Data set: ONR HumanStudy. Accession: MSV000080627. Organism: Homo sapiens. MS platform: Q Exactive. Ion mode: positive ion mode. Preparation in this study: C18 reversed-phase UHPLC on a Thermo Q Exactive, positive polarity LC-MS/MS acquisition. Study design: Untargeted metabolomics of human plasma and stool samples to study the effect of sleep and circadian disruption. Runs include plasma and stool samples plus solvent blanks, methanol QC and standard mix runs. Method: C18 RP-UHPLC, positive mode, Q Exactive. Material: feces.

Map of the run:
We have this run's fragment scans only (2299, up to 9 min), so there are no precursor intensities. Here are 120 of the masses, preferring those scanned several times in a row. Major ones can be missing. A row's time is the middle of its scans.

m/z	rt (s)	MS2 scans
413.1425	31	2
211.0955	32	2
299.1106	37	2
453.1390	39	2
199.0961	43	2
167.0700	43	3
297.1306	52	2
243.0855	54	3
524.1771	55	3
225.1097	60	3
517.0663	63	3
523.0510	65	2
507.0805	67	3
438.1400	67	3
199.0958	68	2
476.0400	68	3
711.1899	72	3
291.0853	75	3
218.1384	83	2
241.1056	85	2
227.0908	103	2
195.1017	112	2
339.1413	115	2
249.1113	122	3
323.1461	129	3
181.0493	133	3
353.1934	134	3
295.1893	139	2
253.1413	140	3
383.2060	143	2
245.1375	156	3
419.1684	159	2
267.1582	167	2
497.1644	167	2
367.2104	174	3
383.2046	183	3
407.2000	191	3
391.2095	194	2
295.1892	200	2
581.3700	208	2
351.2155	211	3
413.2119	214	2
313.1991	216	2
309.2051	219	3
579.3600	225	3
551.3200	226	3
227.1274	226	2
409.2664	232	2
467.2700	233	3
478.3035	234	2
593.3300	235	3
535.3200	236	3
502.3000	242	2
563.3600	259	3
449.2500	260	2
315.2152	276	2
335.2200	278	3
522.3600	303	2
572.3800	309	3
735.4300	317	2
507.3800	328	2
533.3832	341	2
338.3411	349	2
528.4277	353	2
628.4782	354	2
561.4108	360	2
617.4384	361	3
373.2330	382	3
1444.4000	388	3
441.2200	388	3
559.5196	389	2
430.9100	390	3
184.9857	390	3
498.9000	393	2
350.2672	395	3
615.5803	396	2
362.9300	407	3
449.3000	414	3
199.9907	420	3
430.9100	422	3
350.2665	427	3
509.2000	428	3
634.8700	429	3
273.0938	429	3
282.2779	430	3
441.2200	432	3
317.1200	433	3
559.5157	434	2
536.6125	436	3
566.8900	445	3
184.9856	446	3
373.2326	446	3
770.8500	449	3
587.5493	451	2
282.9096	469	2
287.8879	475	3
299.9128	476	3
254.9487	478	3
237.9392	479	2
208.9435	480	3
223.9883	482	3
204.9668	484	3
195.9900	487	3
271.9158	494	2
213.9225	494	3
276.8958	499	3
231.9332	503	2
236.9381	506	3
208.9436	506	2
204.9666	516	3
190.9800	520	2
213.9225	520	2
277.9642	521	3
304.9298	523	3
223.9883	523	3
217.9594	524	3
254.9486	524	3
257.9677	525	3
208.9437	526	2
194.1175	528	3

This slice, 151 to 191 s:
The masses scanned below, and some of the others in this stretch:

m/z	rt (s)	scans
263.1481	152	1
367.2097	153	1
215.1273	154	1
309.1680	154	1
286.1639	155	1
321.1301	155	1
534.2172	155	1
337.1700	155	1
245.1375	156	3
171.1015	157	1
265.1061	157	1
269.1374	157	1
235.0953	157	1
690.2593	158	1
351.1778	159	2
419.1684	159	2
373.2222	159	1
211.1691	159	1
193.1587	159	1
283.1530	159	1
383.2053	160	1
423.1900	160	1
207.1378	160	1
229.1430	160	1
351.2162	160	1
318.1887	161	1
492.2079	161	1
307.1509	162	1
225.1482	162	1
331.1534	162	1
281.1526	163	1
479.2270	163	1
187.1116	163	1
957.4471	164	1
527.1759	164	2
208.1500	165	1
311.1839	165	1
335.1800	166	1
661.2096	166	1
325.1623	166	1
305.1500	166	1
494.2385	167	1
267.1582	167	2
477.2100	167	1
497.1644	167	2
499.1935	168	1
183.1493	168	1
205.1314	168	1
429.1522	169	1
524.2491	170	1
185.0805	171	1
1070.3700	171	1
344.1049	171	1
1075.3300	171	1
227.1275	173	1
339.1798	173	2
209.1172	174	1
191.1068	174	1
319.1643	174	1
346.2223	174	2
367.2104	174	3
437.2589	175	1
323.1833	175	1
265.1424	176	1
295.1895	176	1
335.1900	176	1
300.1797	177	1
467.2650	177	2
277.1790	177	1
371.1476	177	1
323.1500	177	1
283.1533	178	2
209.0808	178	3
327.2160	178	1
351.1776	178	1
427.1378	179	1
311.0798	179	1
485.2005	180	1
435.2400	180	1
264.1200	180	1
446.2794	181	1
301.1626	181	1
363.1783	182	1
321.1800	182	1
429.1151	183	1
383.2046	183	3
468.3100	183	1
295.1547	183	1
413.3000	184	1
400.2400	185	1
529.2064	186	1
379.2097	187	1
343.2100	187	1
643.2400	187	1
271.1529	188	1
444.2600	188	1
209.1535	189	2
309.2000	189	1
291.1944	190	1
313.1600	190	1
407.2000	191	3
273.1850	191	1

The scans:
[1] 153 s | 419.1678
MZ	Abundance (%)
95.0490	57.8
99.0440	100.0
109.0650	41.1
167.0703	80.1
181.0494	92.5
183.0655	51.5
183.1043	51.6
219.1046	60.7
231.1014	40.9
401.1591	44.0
Ion C22H27O8+, likely [M+H]+ of C22H26O8; structure open. A better scan would help confirm this.
Peak assignments: 401.1591 C22H25O7+ (H2O lost); 231.1014 C14H15O3+; 183.0655 C9H11O4+; 181.0494 C9H9O4+; 167.0703 C9H11O3+; 109.0650 C7H9O+; 99.0440 C5H7O2+; 95.0490 C6H7O+
Ranked candidates for C22H26O8 [M+H]+: syringaresinol, COc1cc(C2OCC3C(c4cc(OC)c(O)c(OC)c4)OCC23)cc(OC)c1O 0.25; COc1cc2c(c(OC)c1O)C1c3c(cc(OC)c(O)c3OC)OCC(C2)C1CO 0.06; COc1cc2c(c(OC)c1O)OCC1Cc3cc(OC)c(O)c(OC)c3C2C1CO 0.03; something else 0.66

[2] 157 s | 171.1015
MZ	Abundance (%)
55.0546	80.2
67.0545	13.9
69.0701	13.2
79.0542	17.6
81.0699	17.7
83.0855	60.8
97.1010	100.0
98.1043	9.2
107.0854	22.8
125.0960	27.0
The ion is C9H15O3+. Likely class: Lactones.
Peak assignments: 107.0854 C8H11+ (CH2O2 + H2O lost); 97.1010 C7H13+ (C2H2O3 lost); 83.0855 C6H11+ (C3H4O3 lost); 81.0699 C6H9+ (C3H6O3 lost); 79.0542 C6H7+ (C3H8O3 lost); 69.0701 C5H9+; 67.0545 C5H7+; 55.0546 C4H7+

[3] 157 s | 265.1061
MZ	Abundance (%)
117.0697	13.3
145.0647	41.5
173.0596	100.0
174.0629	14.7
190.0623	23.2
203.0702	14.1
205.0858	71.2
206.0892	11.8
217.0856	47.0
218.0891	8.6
The ion is C14H17O5+.
Peak assignments: 217.0856 C13H13O3+ (CH4O2 lost); 205.0858 C12H13O3+ (C2H4O2 lost); 203.0702 C12H11O3+ (C2H6O2 lost); 190.0623 C11H10O3+•; 173.0596 C11H9O2+ (C3H8O3 lost); 145.0647 C10H9O+; 117.0697 C9H9+
Ranked candidates for C14H16O5 [M+H]+: COC(=O)C=CC=Cc1cc(OC)c(O)c(OC)c1 0.14; something else 0.86

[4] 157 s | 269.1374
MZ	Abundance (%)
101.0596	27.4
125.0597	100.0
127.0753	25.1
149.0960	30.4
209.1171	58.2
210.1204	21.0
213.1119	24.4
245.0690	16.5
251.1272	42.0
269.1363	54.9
Tentative composition C14H21O5+.
Peak assignments: 269.1363 C14H21O5+ (precursor); 251.1272 C14H19O4+ (H2O lost); 213.1119 C11H17O4+ (C3H4O lost); 209.1171 C12H17O3+ (C2H4O2 lost); 127.0753 C7H11O2+; 125.0597 C7H9O2+; 101.0596 C5H9O2+

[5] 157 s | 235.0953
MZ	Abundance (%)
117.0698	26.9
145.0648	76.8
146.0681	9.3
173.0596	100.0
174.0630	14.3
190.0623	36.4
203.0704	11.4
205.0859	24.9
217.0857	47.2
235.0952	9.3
The ion is C13H15O4+.
Peak assignments: 235.0952 C13H15O4+ (precursor); 217.0857 C13H13O3+ (H2O lost); 205.0859 C12H13O3+ (CH2O lost); 203.0704 C12H11O3+ (CH4O lost); 190.0623 C11H10O3+•; 173.0596 C11H9O2+ (C2H6O2 lost); 145.0648 C10H9O+ (C3H6O3 lost); 117.0698 C9H9+

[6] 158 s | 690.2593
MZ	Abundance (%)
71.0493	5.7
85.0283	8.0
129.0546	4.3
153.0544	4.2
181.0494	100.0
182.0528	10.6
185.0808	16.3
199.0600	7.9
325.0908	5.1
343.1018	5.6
Ion C30H44NO17+, likely [M+NH4]+ of C30H40O17; structure open.
Peak assignments: 343.1018 C15H19O9+; 325.0908 C15H17O8+; 199.0600 C9H11O5+; 185.0808 C9H13O4+; 181.0494 C9H9O4+; 153.0544 C8H9O3+; 129.0546 C6H9O3+; 85.0283 C4H5O2+; 71.0493 C4H7O+
Ranked candidates for C30H40O17 [M+NH4]+: COc1cc(OC)c(OC2OC(COC(=O)c3cc(OC)c(OC4OC(C)C(O)C(O)C4O)c(OC)c3)C(O)C(O)C2O)c(OC)c1 (in silico) 0.07; COc1cc(OC2OC(COC(=O)c3cc(OC)c(OC4OC(C)C(O)C(O)C4O)c(OC)c3)C(O)C(O)C2O)cc(OC)c1OC (in silico) 0.06; something else 0.87

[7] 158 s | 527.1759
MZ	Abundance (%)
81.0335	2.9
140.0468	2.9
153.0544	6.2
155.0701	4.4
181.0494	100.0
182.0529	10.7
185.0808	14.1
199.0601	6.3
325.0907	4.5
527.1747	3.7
Tentatively COc1cc(C(=O)OCC2OC(Oc3cc(OC)c(OC)c(OC)c3)C(O)C(O)C2O)cc(OC)c1O or a related isomer (C24H30O13, [M+H]+).
Peak assignments: 527.1747 C24H31O13+ (precursor); 325.0907 C15H17O8+; 199.0601 C9H11O5+; 185.0808 C9H13O4+; 181.0494 C9H9O4+; 155.0701 C8H11O3+; 153.0544 C8H9O3+
Ranked candidates for C24H30O13 [M+H]+: COc1cc(C(=O)OCC2OC(Oc3cc(OC)c(OC)c(OC)c3)C(O)C(O)C2O)cc(OC)c1O 0.12; COc1cc(OC)c(OC2OC(COC(=O)c3cc(OC)c(O)c(OC)c3)C(O)C(O)C2O)c(OC)c1 (in silico) 0.04; something else 0.84

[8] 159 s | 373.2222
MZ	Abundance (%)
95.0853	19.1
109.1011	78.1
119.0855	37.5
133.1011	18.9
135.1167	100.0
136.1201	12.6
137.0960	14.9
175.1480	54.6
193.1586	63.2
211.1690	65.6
Ion C19H33O7+, likely [M+H]+ of C19H32O7; structure open. Likely class: Fatty Acyls.
Peak assignments: 211.1690 C13H23O2+; 193.1586 C13H21O+; 175.1480 C13H19+; 137.0960 C9H13O+; 135.1167 C10H15+; 119.0855 C9H11+; 109.1011 C8H13+; 95.0853 C7H11+
Ranked candidates for C19H32O7 [M+H]+: CC1=CC(=O)CC(C)(C)C1CCC(C)OC1OC(CO)C(O)C(O)C1O 0.12; something else 0.88

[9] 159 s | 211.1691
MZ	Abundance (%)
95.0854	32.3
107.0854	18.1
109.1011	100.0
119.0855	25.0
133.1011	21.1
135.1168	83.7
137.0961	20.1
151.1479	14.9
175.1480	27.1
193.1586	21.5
Ion C13H23O2+, likely [M+H]+ of C13H22O2; structure open.
Peak assignments: 193.1586 C13H21O+ (H2O lost); 175.1480 C13H19+ (2 H2O lost); 151.1479 C11H19+ (C2H4O2 lost); 137.0961 C9H13O+ (C4H10O lost); 135.1168 C10H15+ (C3H8O2 lost); 109.1011 C8H13+; 107.0854 C8H11+; 95.0854 C7H11+

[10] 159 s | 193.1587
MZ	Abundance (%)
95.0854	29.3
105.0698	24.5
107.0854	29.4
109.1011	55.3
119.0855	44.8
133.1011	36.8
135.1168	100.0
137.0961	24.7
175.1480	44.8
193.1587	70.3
Appears at about the same time as scan 9, and together they fit one molecule, C13H22O2, as [M+H]+ there and [M+H-H2O]+ here. The ion is then C13H21O+.
Peak assignments: 193.1587 C13H21O+ (precursor); 175.1480 C13H19+ (H2O lost); 137.0961 C9H13O+ (C4H8 lost); 135.1168 C10H15+ (C3H6O lost); 119.0855 C9H11+ (C4H10O lost); 109.1011 C8H13+ (C5H8O lost); 107.0854 C8H11+ (C5H10O lost); 105.0698 C8H9+ (C5H12O lost); 95.0854 C7H11+ (C6H10O lost)

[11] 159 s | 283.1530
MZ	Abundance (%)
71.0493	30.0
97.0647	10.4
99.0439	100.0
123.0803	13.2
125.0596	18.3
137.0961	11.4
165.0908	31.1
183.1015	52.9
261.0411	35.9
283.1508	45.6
The ion is C15H23O5+.
Peak assignments: 283.1508 C15H23O5+ (precursor); 183.1015 C10H15O3+; 165.0908 C10H13O2+; 137.0961 C9H13O+; 125.0596 C7H9O2+; 99.0439 C5H7O2+; 97.0647 C6H9O+; 71.0493 C4H7O+
Ranked candidates for C15H22O5 [M+H]+: 2,5,8,11,14-Pentadecanepentone, CC(=O)CCC(=O)CCC(=O)CCC(=O)CCC(C)=O 0.13; 4,4-bis(2-oxopropyl)nonane-2,5,8-trione, CC(=O)CCC(=O)C(CC(C)=O)(CC(C)=O)CC(C)=O 0.07; something else 0.80

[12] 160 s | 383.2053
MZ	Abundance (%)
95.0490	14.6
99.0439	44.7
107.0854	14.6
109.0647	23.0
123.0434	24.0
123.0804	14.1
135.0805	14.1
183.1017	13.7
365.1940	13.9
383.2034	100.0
Tentative composition C20H31O7+. A better scan would help confirm this.
Peak assignments: 383.2034 C20H31O7+ (precursor); 365.1940 C20H29O6+ (H2O lost); 183.1017 C10H15O3+; 123.0434 C7H7O2+; 109.0647 C7H9O+; 107.0854 C8H11+; 99.0439 C5H7O2+; 95.0490 C6H7O+

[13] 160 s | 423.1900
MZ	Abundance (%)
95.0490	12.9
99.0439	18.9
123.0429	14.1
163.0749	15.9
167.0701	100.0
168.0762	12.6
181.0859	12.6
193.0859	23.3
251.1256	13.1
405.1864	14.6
No annotation.

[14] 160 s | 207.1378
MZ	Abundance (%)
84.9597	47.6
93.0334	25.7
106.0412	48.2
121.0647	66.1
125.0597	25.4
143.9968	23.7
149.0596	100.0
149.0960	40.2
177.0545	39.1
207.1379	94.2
The ion is C13H19O2+.
Peak assignments: 207.1379 C13H19O2+ (precursor); 149.0596 C9H9O2+ (C4H10 lost); 125.0597 C7H9O2+ (C6H10 lost); 121.0647 C8H9O+ (C5H10O lost); 106.0412 C7H6O+•; 93.0334 C6H5O+

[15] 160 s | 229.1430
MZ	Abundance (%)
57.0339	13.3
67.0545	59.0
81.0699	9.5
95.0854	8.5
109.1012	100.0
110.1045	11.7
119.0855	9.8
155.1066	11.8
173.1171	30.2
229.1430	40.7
Ion C12H21O4+, likely [M+H]+ of C12H20O4; structure open.
Peak assignments: 229.1430 C12H21O4+ (precursor); 173.1171 C9H17O3+ (C3H4O lost); 155.1066 C9H15O2+ (C3H6O2 lost); 119.0855 C9H11+; 109.1012 C8H13+; 95.0854 C7H11+; 81.0699 C6H9+; 67.0545 C5H7+; 57.0339 C3H5O+

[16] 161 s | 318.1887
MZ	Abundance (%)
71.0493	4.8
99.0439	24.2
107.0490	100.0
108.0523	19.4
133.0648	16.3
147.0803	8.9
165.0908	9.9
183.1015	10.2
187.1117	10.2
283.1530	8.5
Ion C15H28NO6+, likely [M+NH4]+ of C15H24O6; structure open.
Peak assignments: 283.1530 C15H23O5+ (H2O + NH3 lost); 187.1117 C13H15O+; 183.1015 C10H15O3+; 165.0908 C10H13O2+; 147.0803 C10H11O+; 133.0648 C9H9O+; 107.0490 C7H7O+; 99.0439 C5H7O2+; 71.0493 C4H7O+

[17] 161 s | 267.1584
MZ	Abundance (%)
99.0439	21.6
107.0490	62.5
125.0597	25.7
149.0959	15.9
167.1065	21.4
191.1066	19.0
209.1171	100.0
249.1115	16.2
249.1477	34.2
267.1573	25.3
The ion is C15H23O4+.
Peak assignments: 267.1573 C15H23O4+ (precursor); 249.1477 C15H21O3+ (H2O lost); 209.1171 C12H17O3+ (C3H6O lost); 191.1066 C12H15O2+ (C3H8O2 lost); 167.1065 C10H15O2+; 125.0597 C7H9O2+; 107.0490 C7H7O+; 99.0439 C5H7O2+

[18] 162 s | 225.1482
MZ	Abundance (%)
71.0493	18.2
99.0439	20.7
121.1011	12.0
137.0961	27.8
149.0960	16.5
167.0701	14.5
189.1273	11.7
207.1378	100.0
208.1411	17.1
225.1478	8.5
Ion C13H21O3+, likely [M+H]+ of C13H20O3; structure open.
Peak assignments: 225.1478 C13H21O3+ (precursor); 207.1378 C13H19O2+ (H2O lost); 189.1273 C13H17O+ (2 H2O lost); 167.0701 C9H11O3+ (C4H10 lost); 137.0961 C9H13O+ (C4H8O2 lost); 99.0439 C5H7O2+; 71.0493 C4H7O+

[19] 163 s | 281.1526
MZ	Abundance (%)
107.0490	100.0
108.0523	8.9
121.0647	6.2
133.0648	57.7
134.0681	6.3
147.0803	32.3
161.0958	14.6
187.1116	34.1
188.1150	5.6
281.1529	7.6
The ion is C19H21O2+.
Peak assignments: 281.1529 C19H21O2+ (precursor); 187.1116 C13H15O+ (C6H6O lost); 161.0958 C11H13O+; 147.0803 C10H11O+; 133.0648 C9H9O+; 121.0647 C8H9O+; 107.0490 C7H7O+

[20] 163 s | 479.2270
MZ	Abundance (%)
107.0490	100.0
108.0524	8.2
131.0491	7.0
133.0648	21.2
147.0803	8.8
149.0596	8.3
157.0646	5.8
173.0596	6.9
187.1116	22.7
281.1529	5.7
Tentatively OCC1OC(OC(CCc2ccc(O)cc2)CC(O)CCc2ccc(O)cc2)C(O)C(O)C1O or a related isomer (C25H34O9, [M+H]+).
Peak assignments: 281.1529 C19H21O2+; 187.1116 C13H15O+; 173.0596 C11H9O2+; 157.0646 C11H9O+; 149.0596 C9H9O2+; 147.0803 C10H11O+; 133.0648 C9H9O+; 131.0491 C9H7O+; 107.0490 C7H7O+

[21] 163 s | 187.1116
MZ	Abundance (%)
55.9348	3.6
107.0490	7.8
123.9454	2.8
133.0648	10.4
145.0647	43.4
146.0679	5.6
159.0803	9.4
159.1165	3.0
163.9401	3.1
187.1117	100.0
The ion is C13H15O+.
Peak assignments: 187.1117 C13H15O+ (precursor); 159.1165 C12H15+ (CO lost); 159.0803 C11H11O+ (C2H4 lost); 145.0647 C10H9O+ (C3H6 lost); 133.0648 C9H9O+ (C4H6 lost); 107.0490 C7H7O+ (C6H8 lost)

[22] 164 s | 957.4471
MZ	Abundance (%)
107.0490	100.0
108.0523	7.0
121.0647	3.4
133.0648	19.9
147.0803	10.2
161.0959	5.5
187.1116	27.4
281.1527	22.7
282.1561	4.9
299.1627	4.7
Comes out with scan 20, and together they fit one molecule, C25H34O9, as [M+H]+ there and [2M+H]+ here. The ion is then C50H69O18+.
Peak assignments: 299.1627 C19H23O3+; 281.1527 C19H21O2+; 187.1116 C13H15O+; 161.0959 C11H13O+; 147.0803 C10H11O+; 133.0648 C9H9O+; 107.0490 C7H7O+

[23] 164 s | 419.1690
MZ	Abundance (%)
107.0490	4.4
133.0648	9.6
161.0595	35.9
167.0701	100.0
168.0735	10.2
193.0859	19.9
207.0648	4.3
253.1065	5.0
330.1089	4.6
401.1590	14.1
Ion C22H27O8+, likely [M+H]+ of C22H26O8; structure open.
Peak assignments: 401.1590 C22H25O7+ (H2O lost); 253.1065 C13H17O5+; 207.0648 C11H11O4+; 193.0859 C11H13O3+; 167.0701 C9H11O3+; 161.0595 C10H9O2+; 133.0648 C9H9O+; 107.0490 C7H7O+
Ranked candidates for C22H26O8 [M+H]+: 3,4-bis[(4-hydroxy-3,5-dimethoxyphenyl)methyl]oxolan-2-one, COc1cc(CC2COC(=O)C2Cc2cc(OC)c(O)c(OC)c2)cc(OC)c1O (in silico) 0.11; something else 0.89

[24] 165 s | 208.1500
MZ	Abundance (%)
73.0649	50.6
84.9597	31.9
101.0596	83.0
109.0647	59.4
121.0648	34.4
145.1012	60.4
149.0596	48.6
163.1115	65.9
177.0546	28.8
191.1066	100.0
Unassigned.

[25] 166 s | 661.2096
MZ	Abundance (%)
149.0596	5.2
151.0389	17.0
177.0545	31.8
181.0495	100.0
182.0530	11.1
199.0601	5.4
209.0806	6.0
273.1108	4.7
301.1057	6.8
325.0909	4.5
The ion is C32H37O15+.
Peak assignments: 325.0909 C15H17O8+; 301.1057 C17H17O5+; 273.1108 C16H17O4+; 209.0806 C11H13O4+; 199.0601 C9H11O5+; 181.0495 C9H9O4+; 177.0545 C10H9O3+; 151.0389 C8H7O3+; 149.0596 C9H9O2+

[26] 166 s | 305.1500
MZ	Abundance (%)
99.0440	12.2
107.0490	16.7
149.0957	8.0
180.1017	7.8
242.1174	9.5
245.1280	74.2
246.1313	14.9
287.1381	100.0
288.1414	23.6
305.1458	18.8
Ion C16H21N2O4+, likely [M+H]+ of C16H20N2O4; structure open.
Peak assignments: 305.1458 C16H21N2O4+ (precursor); 287.1381 C16H19N2O3+ (H2O lost); 245.1280 C14H17N2O2+ (C2H4O2 lost); 242.1174 C15H16NO2+ (CH5NO2 lost); 180.1017 C10H14NO2+; 107.0490 C7H7O+; 99.0440 C5H7O2+
Ranked candidates for C16H20N2O4 [M+H]+: CCC1=C(C=C2NC(=O)C(CCC(=O)O)=C2C)NC(=O)C1C 0.08; CCC1C(=O)NC(C=C2NC(=O)C(CCC(=O)O)=C2C)=C1C 0.08; something else 0.84

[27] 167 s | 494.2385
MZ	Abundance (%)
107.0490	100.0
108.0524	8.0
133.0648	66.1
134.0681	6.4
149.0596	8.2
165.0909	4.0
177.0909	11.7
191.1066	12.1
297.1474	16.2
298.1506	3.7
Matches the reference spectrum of 1,7-bis(4-hydroxyphenyl)-5-[(2R,3R,4S,5S,6R)-3,4,5-trihydroxy-6-(hydroxymethyl)oxan-2-yl]oxyheptan-3-one. Formula C25H32O9, ion [M+NH4]+, structure c1(O)ccc(CCC(=O)CC(CCc2ccc(O)cc2)OC2OC(CO)C(O)C(O)C2O)cc1. No standard was run, so an isomer is possible.
Peak assignments: 297.1474 C19H21O3+; 191.1066 C12H15O2+; 177.0909 C11H13O2+; 165.0909 C10H13O2+; 149.0596 C9H9O2+; 133.0648 C9H9O+; 107.0490 C7H7O+

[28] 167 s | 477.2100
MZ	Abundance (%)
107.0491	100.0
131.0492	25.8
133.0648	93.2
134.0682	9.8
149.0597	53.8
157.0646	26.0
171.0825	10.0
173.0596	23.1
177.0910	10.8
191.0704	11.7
Elutes with scan 27, and together they fit one molecule, C25H32O9, as [M+NH4]+ there and [M+H]+ here. That would make the ion C25H33O9+.
Peak assignments: 191.0704 C11H11O3+; 177.0910 C11H13O2+; 173.0596 C11H9O2+; 157.0646 C11H9O+; 149.0597 C9H9O2+; 133.0648 C9H9O+; 131.0492 C9H7O+; 107.0491 C7H7O+

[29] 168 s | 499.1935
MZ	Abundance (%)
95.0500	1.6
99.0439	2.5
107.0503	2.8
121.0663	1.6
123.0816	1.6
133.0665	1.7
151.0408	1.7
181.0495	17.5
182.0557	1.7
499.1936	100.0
Elutes with scan 27, and the two masses fit one molecule, C25H32O9, as [M+NH4]+ there and [M+Na]+ here. That would make the ion C25H32NaO9+.
Peak assignments: 499.1936 C25H32NaO9+ (precursor); 181.0495 C9H9O4+; 107.0503 C7H7O+; 99.0439 C5H7O2+; 95.0500 C6H7O+

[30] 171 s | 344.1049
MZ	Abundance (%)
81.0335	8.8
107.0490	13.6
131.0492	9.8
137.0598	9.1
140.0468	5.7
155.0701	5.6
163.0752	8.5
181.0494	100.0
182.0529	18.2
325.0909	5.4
Tentative composition C15H19O9+. What was isolated is the M+1 isotope of that ion.

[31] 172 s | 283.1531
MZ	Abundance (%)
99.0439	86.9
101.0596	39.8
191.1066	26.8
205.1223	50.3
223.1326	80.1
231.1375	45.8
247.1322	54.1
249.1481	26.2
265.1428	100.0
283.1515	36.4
Tentative composition C15H23O5+.
Peak assignments: 283.1515 C15H23O5+ (precursor); 265.1428 C15H21O4+ (H2O lost); 247.1322 C15H19O3+ (2 H2O lost); 223.1326 C13H19O3+ (C2H4O2 lost); 205.1223 C13H17O2+ (C2H6O3 lost); 191.1066 C12H15O2+ (C3H8O3 lost); 101.0596 C5H9O2+; 99.0439 C5H7O2+

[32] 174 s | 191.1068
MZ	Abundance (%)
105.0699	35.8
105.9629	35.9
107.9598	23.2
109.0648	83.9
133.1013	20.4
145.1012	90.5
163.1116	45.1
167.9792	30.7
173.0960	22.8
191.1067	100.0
The ion is C12H15O2+.
Peak assignments: 191.1067 C12H15O2+ (precursor); 173.0960 C12H13O+ (H2O lost); 163.1116 C11H15O+ (CO lost); 145.1012 C11H13+ (CH2O2 lost); 109.0648 C7H9O+ (C5H6O lost); 105.0699 C8H9+ (C4H6O2 lost)

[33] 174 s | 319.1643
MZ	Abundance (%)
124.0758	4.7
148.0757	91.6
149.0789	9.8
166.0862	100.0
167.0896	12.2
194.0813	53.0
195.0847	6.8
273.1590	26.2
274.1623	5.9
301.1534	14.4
Ion C17H23N2O4+, likely [M+H]+ of C17H22N2O4; structure open.
Peak assignments: 301.1534 C17H21N2O3+ (H2O lost); 273.1590 C16H21N2O2+ (CH2O2 lost); 194.0813 C10H12NO3+; 166.0862 C9H12NO2+; 148.0757 C9H10NO+; 124.0758 C7H10NO+

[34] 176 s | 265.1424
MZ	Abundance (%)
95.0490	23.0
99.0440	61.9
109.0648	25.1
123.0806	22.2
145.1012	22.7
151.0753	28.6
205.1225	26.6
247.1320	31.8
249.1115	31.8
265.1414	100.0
The ion is C15H21O4+.
Peak assignments: 265.1414 C15H21O4+ (precursor); 249.1115 C14H17O4+ (CH4 lost); 247.1320 C15H19O3+ (H2O lost); 205.1225 C13H17O2+ (C2H4O2 lost); 151.0753 C9H11O2+; 145.1012 C11H13+; 109.0648 C7H9O+; 99.0440 C5H7O2+; 95.0490 C6H7O+

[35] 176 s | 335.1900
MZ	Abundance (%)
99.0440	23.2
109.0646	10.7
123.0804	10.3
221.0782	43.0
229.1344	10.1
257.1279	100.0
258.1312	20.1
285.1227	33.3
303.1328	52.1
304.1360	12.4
Unknown.

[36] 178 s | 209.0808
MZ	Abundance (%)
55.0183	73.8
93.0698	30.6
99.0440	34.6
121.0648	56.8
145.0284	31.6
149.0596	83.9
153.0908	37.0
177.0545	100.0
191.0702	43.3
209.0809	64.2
The ion is C11H13O4+.
Peak assignments: 209.0809 C11H13O4+ (precursor); 191.0702 C11H11O3+ (H2O lost); 177.0545 C10H9O3+ (CH4O lost); 149.0596 C9H9O2+ (C2H4O2 lost); 145.0284 C9H5O2+; 121.0648 C8H9O+ (C3H4O3 lost); 99.0440 C5H7O2+; 93.0698 C7H9+; 55.0183 C3H3O+

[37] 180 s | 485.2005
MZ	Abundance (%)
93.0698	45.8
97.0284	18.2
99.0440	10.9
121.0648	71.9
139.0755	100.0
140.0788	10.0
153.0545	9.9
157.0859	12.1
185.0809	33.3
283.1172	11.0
Low-mass fragments fit 93.0698 C7H9+. Tentative formulas, best first: C23H33O11+, score 0.40.

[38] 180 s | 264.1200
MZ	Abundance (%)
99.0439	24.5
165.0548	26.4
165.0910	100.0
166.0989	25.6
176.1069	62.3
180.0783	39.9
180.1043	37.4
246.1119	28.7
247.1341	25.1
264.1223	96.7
Tentative formulas, best first: C12H19NNaO4+, score 0.10.

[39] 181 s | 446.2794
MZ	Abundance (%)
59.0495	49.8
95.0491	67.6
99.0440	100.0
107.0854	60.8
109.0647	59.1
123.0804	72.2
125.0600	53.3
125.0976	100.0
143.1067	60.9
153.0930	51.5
Low-mass fragments fit 107.0854 C8H11+, 59.0495 C3H7O+.

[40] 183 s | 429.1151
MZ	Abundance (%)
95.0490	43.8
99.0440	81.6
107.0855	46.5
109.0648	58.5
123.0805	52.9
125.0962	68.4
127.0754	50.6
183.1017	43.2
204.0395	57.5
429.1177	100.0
Ion C20H22NaO9+, likely [M+Na]+ of C20H22O9; structure open.
Peak assignments: 429.1177 C20H22NaO9+ (precursor); 204.0395 C9H9NaO4+•; 183.1017 C10H15O3+; 127.0754 C7H11O2+; 109.0648 C7H9O+; 107.0855 C8H11+; 99.0440 C5H7O2+; 95.0490 C6H7O+
Ranked candidates for C20H22O9 [M+Na]+: COc1cc(C(=O)C(CO)Oc2c(OC)cc(C=O)cc2OC)cc(OC)c1O (in silico) 0.13; something else 0.87

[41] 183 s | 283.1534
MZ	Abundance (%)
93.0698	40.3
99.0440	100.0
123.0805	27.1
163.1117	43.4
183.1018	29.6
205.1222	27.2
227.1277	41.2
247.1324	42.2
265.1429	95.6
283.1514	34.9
The ion is C15H23O5+.
Peak assignments: 283.1514 C15H23O5+ (precursor); 265.1429 C15H21O4+ (H2O lost); 247.1324 C15H19O3+ (2 H2O lost); 227.1277 C12H19O4+ (C3H4O lost); 205.1222 C13H17O2+ (C2H6O3 lost); 183.1018 C10H15O3+; 163.1117 C11H15O+; 99.0440 C5H7O2+; 93.0698 C7H9+

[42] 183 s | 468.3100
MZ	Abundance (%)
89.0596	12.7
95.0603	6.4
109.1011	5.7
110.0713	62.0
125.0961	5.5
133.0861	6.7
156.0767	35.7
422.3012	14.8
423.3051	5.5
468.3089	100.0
Ion C24H42N3O6+, likely [M+H]+ of C24H41N3O6; structure open.
Peak assignments: 468.3089 C24H42N3O6+ (precursor); 422.3012 C23H40N3O4+ (CH2O2 lost); 156.0767 C6H10N3O2+; 110.0713 C5H8N3+; 109.1011 C8H13+; 95.0603 C5H7N2+

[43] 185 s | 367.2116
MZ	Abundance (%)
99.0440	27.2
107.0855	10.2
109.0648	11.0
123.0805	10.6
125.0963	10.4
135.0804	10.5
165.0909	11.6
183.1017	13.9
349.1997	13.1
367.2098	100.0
The ion is C20H31O6+.
Peak assignments: 367.2098 C20H31O6+ (precursor); 349.1997 C20H29O5+ (H2O lost); 183.1017 C10H15O3+; 165.0909 C10H13O2+; 109.0648 C7H9O+; 107.0855 C8H11+; 99.0440 C5H7O2+

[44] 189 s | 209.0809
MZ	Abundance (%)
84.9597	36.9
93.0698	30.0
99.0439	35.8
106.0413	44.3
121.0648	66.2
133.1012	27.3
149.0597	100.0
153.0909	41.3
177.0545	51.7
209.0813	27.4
The ion is C11H13O4+.
Peak assignments: 209.0813 C11H13O4+ (precursor); 177.0545 C10H9O3+ (CH4O lost); 149.0597 C9H9O2+ (C2H4O2 lost); 121.0648 C8H9O+ (C3H4O3 lost); 106.0413 C7H6O+•; 99.0439 C5H7O2+; 93.0698 C7H9+

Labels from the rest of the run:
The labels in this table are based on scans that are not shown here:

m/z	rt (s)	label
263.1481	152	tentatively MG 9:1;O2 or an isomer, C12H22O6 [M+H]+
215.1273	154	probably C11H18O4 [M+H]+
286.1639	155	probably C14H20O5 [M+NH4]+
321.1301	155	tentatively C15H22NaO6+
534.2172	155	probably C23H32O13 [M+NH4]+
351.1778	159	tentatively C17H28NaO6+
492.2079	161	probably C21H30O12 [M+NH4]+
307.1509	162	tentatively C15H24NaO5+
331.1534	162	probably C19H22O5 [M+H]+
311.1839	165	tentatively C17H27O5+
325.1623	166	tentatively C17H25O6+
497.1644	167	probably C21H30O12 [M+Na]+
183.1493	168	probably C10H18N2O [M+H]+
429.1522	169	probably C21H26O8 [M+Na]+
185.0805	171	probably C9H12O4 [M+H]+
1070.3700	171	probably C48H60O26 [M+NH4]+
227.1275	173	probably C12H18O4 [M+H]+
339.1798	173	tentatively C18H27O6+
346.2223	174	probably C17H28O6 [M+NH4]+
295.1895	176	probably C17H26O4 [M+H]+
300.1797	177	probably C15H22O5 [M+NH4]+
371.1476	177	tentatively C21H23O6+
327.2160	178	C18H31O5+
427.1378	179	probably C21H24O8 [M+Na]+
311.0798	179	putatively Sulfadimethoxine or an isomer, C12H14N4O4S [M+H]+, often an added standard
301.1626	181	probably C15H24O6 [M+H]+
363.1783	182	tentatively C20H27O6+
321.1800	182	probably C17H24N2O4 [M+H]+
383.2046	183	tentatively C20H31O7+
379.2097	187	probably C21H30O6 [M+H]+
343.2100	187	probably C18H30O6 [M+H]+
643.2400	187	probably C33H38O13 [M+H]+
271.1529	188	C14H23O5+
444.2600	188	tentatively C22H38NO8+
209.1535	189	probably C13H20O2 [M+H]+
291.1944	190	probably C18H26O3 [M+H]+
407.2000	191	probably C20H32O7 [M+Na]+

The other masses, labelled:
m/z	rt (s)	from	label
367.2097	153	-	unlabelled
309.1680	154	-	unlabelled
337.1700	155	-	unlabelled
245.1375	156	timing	probably [M+H-H2O]+ of the molecule that gives 263.1481 (tentatively MG 9:1;O2 or an isomer)
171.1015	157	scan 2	C9H15O3+
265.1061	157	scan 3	C14H17O5+
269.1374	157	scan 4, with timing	probably [M+H]+ of the molecule that gives 286.1639 (C14H20O5)
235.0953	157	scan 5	C13H15O4+
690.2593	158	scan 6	probably C30H40O17 [M+NH4]+
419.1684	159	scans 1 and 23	probably C22H26O8 [M+H]+
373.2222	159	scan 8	probably C19H32O7 [M+H]+
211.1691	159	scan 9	probably C13H22O2 [M+H]+
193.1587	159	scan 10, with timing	probably [M+H-H2O]+ of the molecule that gives 211.1691 (C13H22O2)
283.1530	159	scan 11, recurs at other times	C15H23O5+ (perhaps background, or a peak's tail)
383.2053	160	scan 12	tentatively C20H31O7+
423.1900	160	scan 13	unlabelled
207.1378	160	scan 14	C13H19O2+
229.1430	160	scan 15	probably C12H20O4 [M+H]+
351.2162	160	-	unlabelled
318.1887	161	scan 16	probably C15H24O6 [M+NH4]+
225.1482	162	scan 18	probably C13H20O3 [M+H]+
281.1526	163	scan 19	C19H21O2+
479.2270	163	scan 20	tentatively OCC1OC(OC(CCc2ccc(O)cc2)CC(O)CCc2ccc(O)cc2)C(O)C(O)C1O or an isomer, C25H34O9 [M+H]+
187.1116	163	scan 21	C13H15O+
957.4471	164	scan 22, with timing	probably [2M+H]+ of the molecule that gives 479.2270 (C25H34O9)
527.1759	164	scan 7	tentatively COc1cc(C(=O)OCC2OC(Oc3cc(OC)c(OC)c(OC)c3)C(O)C(O)C2O)cc(OC)c1O or an isomer, C24H30O13 [M+H]+
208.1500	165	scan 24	unlabelled
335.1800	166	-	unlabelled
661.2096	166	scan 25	C32H37O15+
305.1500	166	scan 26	probably C16H20N2O4 [M+H]+
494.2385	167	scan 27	putatively 1,7-bis(4-hydroxyphenyl)-5-[(2R,3R,4S,5S,6R)-3,4,5-trihydroxy-6-(hydroxymethyl)oxan-2-yl]oxyheptan-3-one or an isomer, C25H32O9 [M+NH4]+
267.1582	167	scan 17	C15H23O4+
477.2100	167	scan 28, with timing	probably [M+H]+ of the molecule that gives 494.2385 (C25H32O9)
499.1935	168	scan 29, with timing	probably [M+Na]+ of the molecule that gives 494.2385 (C25H32O9)
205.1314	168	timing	probably [M+Na]+ of the molecule that gives 183.1493 (C10H18N2O)
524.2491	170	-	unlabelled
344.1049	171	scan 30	perhaps an isotope peak of C15H19O9+
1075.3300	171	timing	probably [M+Na]+ of the molecule that gives 1070.3700 (C48H60O26)
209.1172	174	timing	probably [M+H-H2O]+ of the molecule that gives 227.1275 (C12H18O4)
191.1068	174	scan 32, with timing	probably [M+H-2H2O]+ of the molecule that gives 227.1275 (C12H18O4)
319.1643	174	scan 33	probably C17H22N2O4 [M+H]+
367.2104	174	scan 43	C20H31O6+
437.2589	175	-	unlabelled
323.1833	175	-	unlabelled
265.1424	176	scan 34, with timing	probably [M+H-H2O]+ of the molecule that gives 300.1797 (C15H22O5)
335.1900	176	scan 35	unlabelled
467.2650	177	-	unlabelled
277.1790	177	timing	probably [M+H-H2O]+ of the molecule that gives 295.1895 (C17H26O4)
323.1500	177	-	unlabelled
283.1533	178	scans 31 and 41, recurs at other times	tentatively C15H23O5+ (perhaps background, or a peak's tail)
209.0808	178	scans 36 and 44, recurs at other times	C11H13O4+ (perhaps background, or a peak's tail)
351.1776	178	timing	probably [M+Na]+ of the molecule that gives 346.2223 (C17H28O6)
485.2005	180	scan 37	unlabelled
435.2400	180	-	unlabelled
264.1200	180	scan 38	unlabelled
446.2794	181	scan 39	unlabelled
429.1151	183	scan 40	probably C20H22O9 [M+Na]+
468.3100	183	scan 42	probably C24H41N3O6 [M+H]+
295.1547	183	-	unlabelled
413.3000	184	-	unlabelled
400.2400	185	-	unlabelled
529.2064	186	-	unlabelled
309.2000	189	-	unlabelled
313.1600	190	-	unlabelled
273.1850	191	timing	probably [M+H-H2O]+ of the molecule that gives 291.1944 (C18H26O3)

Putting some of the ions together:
- At 152 s, 2 masses probably come from one molecule, tentatively MG 9:1;O2 or an isomer (C12H22O6): 263.1481 [M+H]+ and 245.1375 [M+H-H2O]+.
- At 155 s, 2 masses probably come from one molecule, C14H20O5: 286.1639 [M+NH4]+ and 269.1374 [M+H]+.
- At 159 s, 2 masses probably come from one molecule, C13H22O2: 211.1691 [M+H]+ and 193.1587 [M+H-H2O]+.
- At 163 s, 2 masses probably come from one molecule, tentatively OCC1OC(OC(CCc2ccc(O)cc2)CC(O)CCc2ccc(O)cc2)C(O)C(O)C1O or an isomer (C25H34O9): 479.2270 [M+H]+ and 957.4471 [2M+H]+.
- At 167 s, 3 masses probably come from one molecule, putatively 1,7-bis(4-hydroxyphenyl)-5-[(2R,3R,4S,5S,6R)-3,4,5-trihydroxy-6-(hydroxymethyl)oxan-2-yl]oxyheptan-3-one or an isomer (C25H32O9): 494.2385 [M+NH4]+, 477.2100 [M+H]+ and 499.1935 [M+Na]+.
- At 168 s, 2 masses probably come from one molecule, C10H18N2O: 183.1493 [M+H]+ and 205.1314 [M+Na]+.
- At 171 s, 2 masses probably come from one molecule, C48H60O26: 1070.3700 [M+NH4]+ and 1075.3300 [M+Na]+.
- At 173 s, 3 masses probably come from one molecule, C12H18O4: 227.1275 [M+H]+, 209.1172 [M+H-H2O]+ and 191.1068 [M+H-2H2O]+.
- At 174 s, 2 masses probably come from one molecule, C17H28O6: 346.2223 [M+NH4]+ and 351.1776 [M+Na]+.
- At 176 s, 2 masses probably come from one molecule, C17H26O4: 295.1895 [M+H]+ and 277.1790 [M+H-H2O]+.
- At 177 s, 2 masses probably come from one molecule, C15H22O5: 300.1797 [M+NH4]+ and 265.1424 [M+H-H2O]+.
- At 190 s, 2 masses probably come from one molecule, C18H26O3: 291.1944 [M+H]+ and 273.1850 [M+H-H2O]+.